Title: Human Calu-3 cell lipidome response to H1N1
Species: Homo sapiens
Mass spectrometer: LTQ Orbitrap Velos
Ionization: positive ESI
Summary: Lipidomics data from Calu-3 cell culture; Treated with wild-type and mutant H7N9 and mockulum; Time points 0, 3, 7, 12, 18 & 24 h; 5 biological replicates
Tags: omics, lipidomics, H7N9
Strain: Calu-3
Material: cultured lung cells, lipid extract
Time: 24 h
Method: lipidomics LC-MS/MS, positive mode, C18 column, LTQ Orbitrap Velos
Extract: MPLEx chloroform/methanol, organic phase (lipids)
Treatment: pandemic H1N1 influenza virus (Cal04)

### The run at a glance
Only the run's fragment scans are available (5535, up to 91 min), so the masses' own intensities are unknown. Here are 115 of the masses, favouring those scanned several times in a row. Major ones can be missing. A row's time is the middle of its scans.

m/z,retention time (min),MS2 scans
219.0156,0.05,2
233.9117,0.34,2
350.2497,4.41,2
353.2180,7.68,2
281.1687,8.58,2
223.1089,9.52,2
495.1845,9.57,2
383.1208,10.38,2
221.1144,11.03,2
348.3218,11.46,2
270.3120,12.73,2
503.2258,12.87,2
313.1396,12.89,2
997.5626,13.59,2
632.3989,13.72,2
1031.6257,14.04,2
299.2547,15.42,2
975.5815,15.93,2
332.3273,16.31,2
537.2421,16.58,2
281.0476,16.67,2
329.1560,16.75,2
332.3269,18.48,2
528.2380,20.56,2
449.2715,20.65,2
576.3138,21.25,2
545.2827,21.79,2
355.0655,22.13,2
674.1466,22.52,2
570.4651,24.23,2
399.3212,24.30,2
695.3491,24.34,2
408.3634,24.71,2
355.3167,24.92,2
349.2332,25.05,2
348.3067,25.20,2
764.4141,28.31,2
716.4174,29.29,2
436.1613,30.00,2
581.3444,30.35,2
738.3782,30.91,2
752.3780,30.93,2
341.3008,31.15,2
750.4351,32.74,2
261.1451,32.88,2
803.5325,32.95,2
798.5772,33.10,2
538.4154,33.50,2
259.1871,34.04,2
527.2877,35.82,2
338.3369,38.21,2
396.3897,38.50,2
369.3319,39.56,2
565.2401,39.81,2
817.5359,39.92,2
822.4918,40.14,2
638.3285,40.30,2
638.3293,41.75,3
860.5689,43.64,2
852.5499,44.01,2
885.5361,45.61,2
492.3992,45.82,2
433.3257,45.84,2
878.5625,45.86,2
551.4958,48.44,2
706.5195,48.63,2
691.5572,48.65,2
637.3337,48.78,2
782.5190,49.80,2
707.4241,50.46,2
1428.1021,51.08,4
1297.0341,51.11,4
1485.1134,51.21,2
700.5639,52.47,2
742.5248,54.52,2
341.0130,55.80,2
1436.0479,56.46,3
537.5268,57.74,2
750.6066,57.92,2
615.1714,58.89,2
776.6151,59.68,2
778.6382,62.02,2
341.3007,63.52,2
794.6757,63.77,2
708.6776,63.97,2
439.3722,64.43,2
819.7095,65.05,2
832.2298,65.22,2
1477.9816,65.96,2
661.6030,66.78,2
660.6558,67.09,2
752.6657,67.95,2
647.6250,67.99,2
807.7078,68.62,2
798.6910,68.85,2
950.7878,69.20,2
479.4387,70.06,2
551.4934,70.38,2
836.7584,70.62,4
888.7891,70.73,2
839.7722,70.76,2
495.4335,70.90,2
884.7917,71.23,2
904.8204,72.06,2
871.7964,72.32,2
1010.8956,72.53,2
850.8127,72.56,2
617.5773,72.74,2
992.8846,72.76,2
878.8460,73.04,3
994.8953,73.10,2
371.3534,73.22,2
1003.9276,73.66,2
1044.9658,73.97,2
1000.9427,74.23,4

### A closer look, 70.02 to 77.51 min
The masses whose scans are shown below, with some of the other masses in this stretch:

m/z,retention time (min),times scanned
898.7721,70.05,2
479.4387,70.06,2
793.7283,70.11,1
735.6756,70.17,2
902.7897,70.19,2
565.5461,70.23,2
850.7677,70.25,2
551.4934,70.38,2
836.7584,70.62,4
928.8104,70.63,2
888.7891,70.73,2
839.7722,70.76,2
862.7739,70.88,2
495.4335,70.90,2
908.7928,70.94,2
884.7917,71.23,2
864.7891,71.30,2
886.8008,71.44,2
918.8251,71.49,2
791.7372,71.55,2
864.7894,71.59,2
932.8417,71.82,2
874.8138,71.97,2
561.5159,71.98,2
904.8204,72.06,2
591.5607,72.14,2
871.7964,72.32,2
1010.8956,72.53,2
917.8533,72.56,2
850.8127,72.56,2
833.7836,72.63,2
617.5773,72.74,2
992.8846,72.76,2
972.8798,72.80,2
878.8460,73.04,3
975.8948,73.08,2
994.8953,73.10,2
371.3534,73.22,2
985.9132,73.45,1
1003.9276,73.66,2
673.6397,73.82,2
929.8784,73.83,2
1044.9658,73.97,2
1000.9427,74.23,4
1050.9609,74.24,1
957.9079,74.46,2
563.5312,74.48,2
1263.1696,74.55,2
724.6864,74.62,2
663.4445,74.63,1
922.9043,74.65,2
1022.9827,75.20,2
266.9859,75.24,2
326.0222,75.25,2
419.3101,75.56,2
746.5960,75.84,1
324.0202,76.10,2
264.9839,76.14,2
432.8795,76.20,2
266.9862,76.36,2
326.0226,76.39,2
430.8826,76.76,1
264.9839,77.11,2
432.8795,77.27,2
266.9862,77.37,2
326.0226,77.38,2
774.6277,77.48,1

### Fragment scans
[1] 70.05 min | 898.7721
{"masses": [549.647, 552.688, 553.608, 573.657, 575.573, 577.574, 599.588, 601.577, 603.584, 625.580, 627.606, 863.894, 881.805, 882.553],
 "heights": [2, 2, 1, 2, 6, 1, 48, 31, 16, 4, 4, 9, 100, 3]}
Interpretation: Tentative composition C57H102NO6+. The selected precursor is its M+2 isotope peak.

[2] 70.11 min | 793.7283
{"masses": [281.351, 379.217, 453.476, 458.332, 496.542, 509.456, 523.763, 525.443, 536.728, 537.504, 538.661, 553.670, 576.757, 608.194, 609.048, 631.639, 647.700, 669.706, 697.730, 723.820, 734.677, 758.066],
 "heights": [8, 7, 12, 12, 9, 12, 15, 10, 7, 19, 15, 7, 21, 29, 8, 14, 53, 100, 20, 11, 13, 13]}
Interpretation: Tentative composition C50H97O6+.

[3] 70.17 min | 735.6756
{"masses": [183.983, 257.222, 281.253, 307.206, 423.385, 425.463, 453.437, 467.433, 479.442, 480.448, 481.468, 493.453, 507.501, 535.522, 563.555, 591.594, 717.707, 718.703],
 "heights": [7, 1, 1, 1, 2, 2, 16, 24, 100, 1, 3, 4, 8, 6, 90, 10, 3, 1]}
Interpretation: Tentative composition C47H92O3P+. A better scan would help confirm this.

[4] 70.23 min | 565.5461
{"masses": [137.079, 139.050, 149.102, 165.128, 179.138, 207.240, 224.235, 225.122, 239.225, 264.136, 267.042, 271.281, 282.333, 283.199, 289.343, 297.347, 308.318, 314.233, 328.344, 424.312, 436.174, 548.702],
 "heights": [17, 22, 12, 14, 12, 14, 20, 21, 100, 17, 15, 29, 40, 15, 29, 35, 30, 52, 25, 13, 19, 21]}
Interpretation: Small ions: 165.128 C11H17O+, 139.050 C6H7N2O2+.

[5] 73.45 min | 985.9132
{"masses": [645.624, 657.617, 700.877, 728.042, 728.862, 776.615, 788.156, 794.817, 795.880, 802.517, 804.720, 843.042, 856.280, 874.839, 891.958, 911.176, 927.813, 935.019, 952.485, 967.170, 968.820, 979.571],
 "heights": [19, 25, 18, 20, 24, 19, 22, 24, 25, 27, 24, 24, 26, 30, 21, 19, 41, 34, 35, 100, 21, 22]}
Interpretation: Tentative composition C64H121O6+. This ion alone may not settle the call.

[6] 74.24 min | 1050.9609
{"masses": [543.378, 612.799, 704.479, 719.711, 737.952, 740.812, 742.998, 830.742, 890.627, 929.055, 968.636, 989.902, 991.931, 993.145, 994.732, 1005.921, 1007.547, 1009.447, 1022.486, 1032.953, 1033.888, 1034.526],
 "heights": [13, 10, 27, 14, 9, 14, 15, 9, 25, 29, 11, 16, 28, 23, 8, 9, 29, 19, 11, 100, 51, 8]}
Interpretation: A weak lead: HexCer 59:1;O2, C65H127NO8, [M+H]+.

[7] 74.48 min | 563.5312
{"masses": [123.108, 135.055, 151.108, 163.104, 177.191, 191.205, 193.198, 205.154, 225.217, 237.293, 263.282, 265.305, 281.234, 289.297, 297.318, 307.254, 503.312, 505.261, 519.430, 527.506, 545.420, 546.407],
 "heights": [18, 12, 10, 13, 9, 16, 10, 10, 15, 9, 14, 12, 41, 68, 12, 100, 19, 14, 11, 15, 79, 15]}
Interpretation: Small ions: 151.108 C5H15N2O3+.

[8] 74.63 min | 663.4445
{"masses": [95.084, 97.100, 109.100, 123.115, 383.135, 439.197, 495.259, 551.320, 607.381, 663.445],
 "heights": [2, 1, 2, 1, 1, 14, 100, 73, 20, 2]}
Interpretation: Neutral losses: C4H8 to 607.381. Ranked ion formulas (unconfirmed): C38H63O9+ 0.22.

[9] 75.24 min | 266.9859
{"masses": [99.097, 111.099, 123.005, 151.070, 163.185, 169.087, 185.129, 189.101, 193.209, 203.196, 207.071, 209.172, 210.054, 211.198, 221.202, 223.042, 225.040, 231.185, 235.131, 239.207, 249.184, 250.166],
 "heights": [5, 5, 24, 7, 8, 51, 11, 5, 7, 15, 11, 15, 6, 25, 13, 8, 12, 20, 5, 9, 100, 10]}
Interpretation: Reads as inorganic or metal-containing ion. A better scan would help confirm this.

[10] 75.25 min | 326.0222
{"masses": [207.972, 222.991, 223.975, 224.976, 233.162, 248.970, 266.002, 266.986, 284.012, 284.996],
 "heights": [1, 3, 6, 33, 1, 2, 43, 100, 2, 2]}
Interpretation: Reads as inorganic or metal-containing ion.

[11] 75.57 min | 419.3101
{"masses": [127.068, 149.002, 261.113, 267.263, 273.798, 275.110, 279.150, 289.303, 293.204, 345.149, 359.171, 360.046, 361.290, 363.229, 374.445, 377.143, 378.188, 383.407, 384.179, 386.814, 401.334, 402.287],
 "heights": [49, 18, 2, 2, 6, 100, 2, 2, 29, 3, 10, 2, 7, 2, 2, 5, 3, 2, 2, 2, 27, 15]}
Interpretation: Tentative composition C18H35N12+. A better scan would help confirm this. Much of the strong signal is not assigned to this ion.

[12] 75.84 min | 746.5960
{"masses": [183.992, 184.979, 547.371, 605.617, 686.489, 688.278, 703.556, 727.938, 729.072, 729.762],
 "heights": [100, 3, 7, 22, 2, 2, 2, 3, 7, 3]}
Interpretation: Ranked ion formulas (unconfirmed): C42H86NO5P2+ 0.08.

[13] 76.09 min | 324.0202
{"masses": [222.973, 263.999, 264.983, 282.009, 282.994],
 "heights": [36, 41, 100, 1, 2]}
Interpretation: Neutral losses: C2H4O2 to 263.999. Ranked ion formulas (unconfirmed): C9H10NO12+ 0.72; C10H14NO7S2+ 0.14. If right, neutral C9H9NO12, [M+H]+. If C9H10NO12+: assigned ions: 264.983 C7H5O11+, 263.999 C7H6NO10+.

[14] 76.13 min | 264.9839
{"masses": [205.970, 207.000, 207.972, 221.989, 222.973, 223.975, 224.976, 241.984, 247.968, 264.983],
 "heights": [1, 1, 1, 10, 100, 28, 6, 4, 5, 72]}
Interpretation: Reads as inorganic or metal-containing ion.

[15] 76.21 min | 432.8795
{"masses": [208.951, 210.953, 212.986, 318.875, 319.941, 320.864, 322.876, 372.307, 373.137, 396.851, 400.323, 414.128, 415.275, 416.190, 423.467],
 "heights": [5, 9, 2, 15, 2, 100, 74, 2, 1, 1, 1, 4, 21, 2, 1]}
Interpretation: Reads as inorganic or metal-containing ion. A better scan would help confirm this.

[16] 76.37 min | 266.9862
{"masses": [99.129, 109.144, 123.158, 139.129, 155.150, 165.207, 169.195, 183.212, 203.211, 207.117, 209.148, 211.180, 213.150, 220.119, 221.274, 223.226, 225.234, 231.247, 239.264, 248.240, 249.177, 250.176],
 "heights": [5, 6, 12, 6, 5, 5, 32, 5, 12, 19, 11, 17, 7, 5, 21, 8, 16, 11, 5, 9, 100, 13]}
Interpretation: Reads as inorganic or metal-containing ion. A better scan would help confirm this.

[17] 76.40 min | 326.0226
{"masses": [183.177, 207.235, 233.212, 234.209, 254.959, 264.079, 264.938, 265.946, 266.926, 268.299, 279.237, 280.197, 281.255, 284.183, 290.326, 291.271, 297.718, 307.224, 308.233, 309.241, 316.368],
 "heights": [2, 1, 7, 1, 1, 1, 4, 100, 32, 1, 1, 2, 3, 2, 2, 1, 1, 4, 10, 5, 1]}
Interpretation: Reads as inorganic or metal-containing ion.

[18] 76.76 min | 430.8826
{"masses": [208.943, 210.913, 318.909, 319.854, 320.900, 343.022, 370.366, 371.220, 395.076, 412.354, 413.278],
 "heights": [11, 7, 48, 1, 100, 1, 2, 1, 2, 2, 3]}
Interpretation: Reads as inorganic or metal-containing ion. A better scan would help confirm this.

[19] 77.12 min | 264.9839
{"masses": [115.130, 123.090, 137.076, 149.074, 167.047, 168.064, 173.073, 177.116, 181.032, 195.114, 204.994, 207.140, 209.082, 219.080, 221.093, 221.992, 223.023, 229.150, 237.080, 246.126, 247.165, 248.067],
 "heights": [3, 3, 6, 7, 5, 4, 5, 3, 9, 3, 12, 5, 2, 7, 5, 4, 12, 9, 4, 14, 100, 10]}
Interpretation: Reads as inorganic or metal-containing ion. A better scan would help confirm this.

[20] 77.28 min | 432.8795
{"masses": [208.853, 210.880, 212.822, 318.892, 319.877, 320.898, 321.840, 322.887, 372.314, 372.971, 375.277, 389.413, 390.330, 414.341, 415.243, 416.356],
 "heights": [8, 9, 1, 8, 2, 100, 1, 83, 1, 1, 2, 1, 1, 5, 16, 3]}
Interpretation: Reads as inorganic or metal-containing ion.

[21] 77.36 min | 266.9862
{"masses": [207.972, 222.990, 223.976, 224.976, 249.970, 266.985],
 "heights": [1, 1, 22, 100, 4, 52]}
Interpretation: Reads as inorganic or metal-containing ion.

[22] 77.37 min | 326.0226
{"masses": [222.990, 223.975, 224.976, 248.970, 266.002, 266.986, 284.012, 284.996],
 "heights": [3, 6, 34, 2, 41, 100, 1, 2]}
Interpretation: Reads as inorganic or metal-containing ion.

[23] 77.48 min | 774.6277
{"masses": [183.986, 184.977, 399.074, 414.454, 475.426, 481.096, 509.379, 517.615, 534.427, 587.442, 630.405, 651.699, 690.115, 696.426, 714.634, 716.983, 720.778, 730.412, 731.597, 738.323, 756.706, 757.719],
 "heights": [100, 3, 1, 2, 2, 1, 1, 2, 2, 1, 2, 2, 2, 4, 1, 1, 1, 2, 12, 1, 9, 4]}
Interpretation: Tentative composition C44H87NO7P+. The selected precursor is its M+2 isotope peak.

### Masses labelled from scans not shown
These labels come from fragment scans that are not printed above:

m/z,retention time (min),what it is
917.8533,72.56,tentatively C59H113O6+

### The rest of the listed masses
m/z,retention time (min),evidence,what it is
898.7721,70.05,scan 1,perhaps an isotope peak of C57H102NO6+
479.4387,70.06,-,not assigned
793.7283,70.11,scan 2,tentatively C50H97O6+
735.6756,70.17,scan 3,tentatively C47H92O3P+
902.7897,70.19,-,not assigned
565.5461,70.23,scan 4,not assigned
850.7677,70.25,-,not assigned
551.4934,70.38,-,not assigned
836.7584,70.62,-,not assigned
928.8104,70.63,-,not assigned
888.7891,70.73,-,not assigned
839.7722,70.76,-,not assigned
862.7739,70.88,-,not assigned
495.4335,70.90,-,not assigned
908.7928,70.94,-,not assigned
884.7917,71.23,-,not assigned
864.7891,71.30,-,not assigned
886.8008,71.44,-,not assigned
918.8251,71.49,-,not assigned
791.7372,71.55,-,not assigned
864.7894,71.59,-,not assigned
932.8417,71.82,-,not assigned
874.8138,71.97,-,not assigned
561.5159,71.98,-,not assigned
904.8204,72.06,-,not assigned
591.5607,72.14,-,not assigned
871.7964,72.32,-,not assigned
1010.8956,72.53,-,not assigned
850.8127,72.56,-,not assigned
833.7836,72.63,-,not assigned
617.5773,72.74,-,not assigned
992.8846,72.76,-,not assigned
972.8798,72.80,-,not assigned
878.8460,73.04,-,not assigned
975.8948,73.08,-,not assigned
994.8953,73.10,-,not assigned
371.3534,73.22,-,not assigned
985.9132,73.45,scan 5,tentatively C64H121O6+
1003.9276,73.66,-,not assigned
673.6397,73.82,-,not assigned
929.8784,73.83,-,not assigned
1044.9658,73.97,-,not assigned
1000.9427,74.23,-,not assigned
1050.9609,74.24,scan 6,"tentatively HexCer 59:1;O2, C65H127NO8 [M+H]+"
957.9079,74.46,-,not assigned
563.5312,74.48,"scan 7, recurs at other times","not assigned (perhaps background, or a peak's tail)"
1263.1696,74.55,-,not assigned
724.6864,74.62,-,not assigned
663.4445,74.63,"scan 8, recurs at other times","not assigned (perhaps background, or a peak's tail)"
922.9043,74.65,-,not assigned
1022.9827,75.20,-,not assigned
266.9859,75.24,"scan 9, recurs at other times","probably an inorganic or metal-containing ion (perhaps background, or a peak's tail)"
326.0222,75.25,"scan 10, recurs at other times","probably an inorganic or metal-containing ion (perhaps background, or a peak's tail)"
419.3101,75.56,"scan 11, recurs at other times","tentatively C18H35N12+ (the spectrum may be mixed) (perhaps background, or a peak's tail)"
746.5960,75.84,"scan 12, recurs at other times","not assigned (perhaps background, or a peak's tail)"
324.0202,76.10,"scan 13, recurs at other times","not assigned (perhaps background, or a peak's tail)"
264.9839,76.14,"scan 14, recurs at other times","probably an inorganic or metal-containing ion (perhaps background, or a peak's tail)"
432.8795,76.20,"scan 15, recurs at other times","probably an inorganic or metal-containing ion (perhaps background, or a peak's tail)"
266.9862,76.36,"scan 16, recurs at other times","probably an inorganic or metal-containing ion (perhaps background, or a peak's tail)"
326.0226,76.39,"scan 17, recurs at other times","probably an inorganic or metal-containing ion (perhaps background, or a peak's tail)"
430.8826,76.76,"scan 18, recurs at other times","probably an inorganic or metal-containing ion (perhaps background, or a peak's tail)"
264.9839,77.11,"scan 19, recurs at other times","probably an inorganic or metal-containing ion (perhaps background, or a peak's tail)"
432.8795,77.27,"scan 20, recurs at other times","probably an inorganic or metal-containing ion (perhaps background, or a peak's tail)"
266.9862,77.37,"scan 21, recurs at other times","probably an inorganic or metal-containing ion (perhaps background, or a peak's tail)"
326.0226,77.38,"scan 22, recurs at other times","probably an inorganic or metal-containing ion (perhaps background, or a peak's tail)"
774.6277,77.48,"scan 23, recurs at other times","perhaps an isotope peak of C44H87NO7P+ (perhaps background, or a peak's tail)"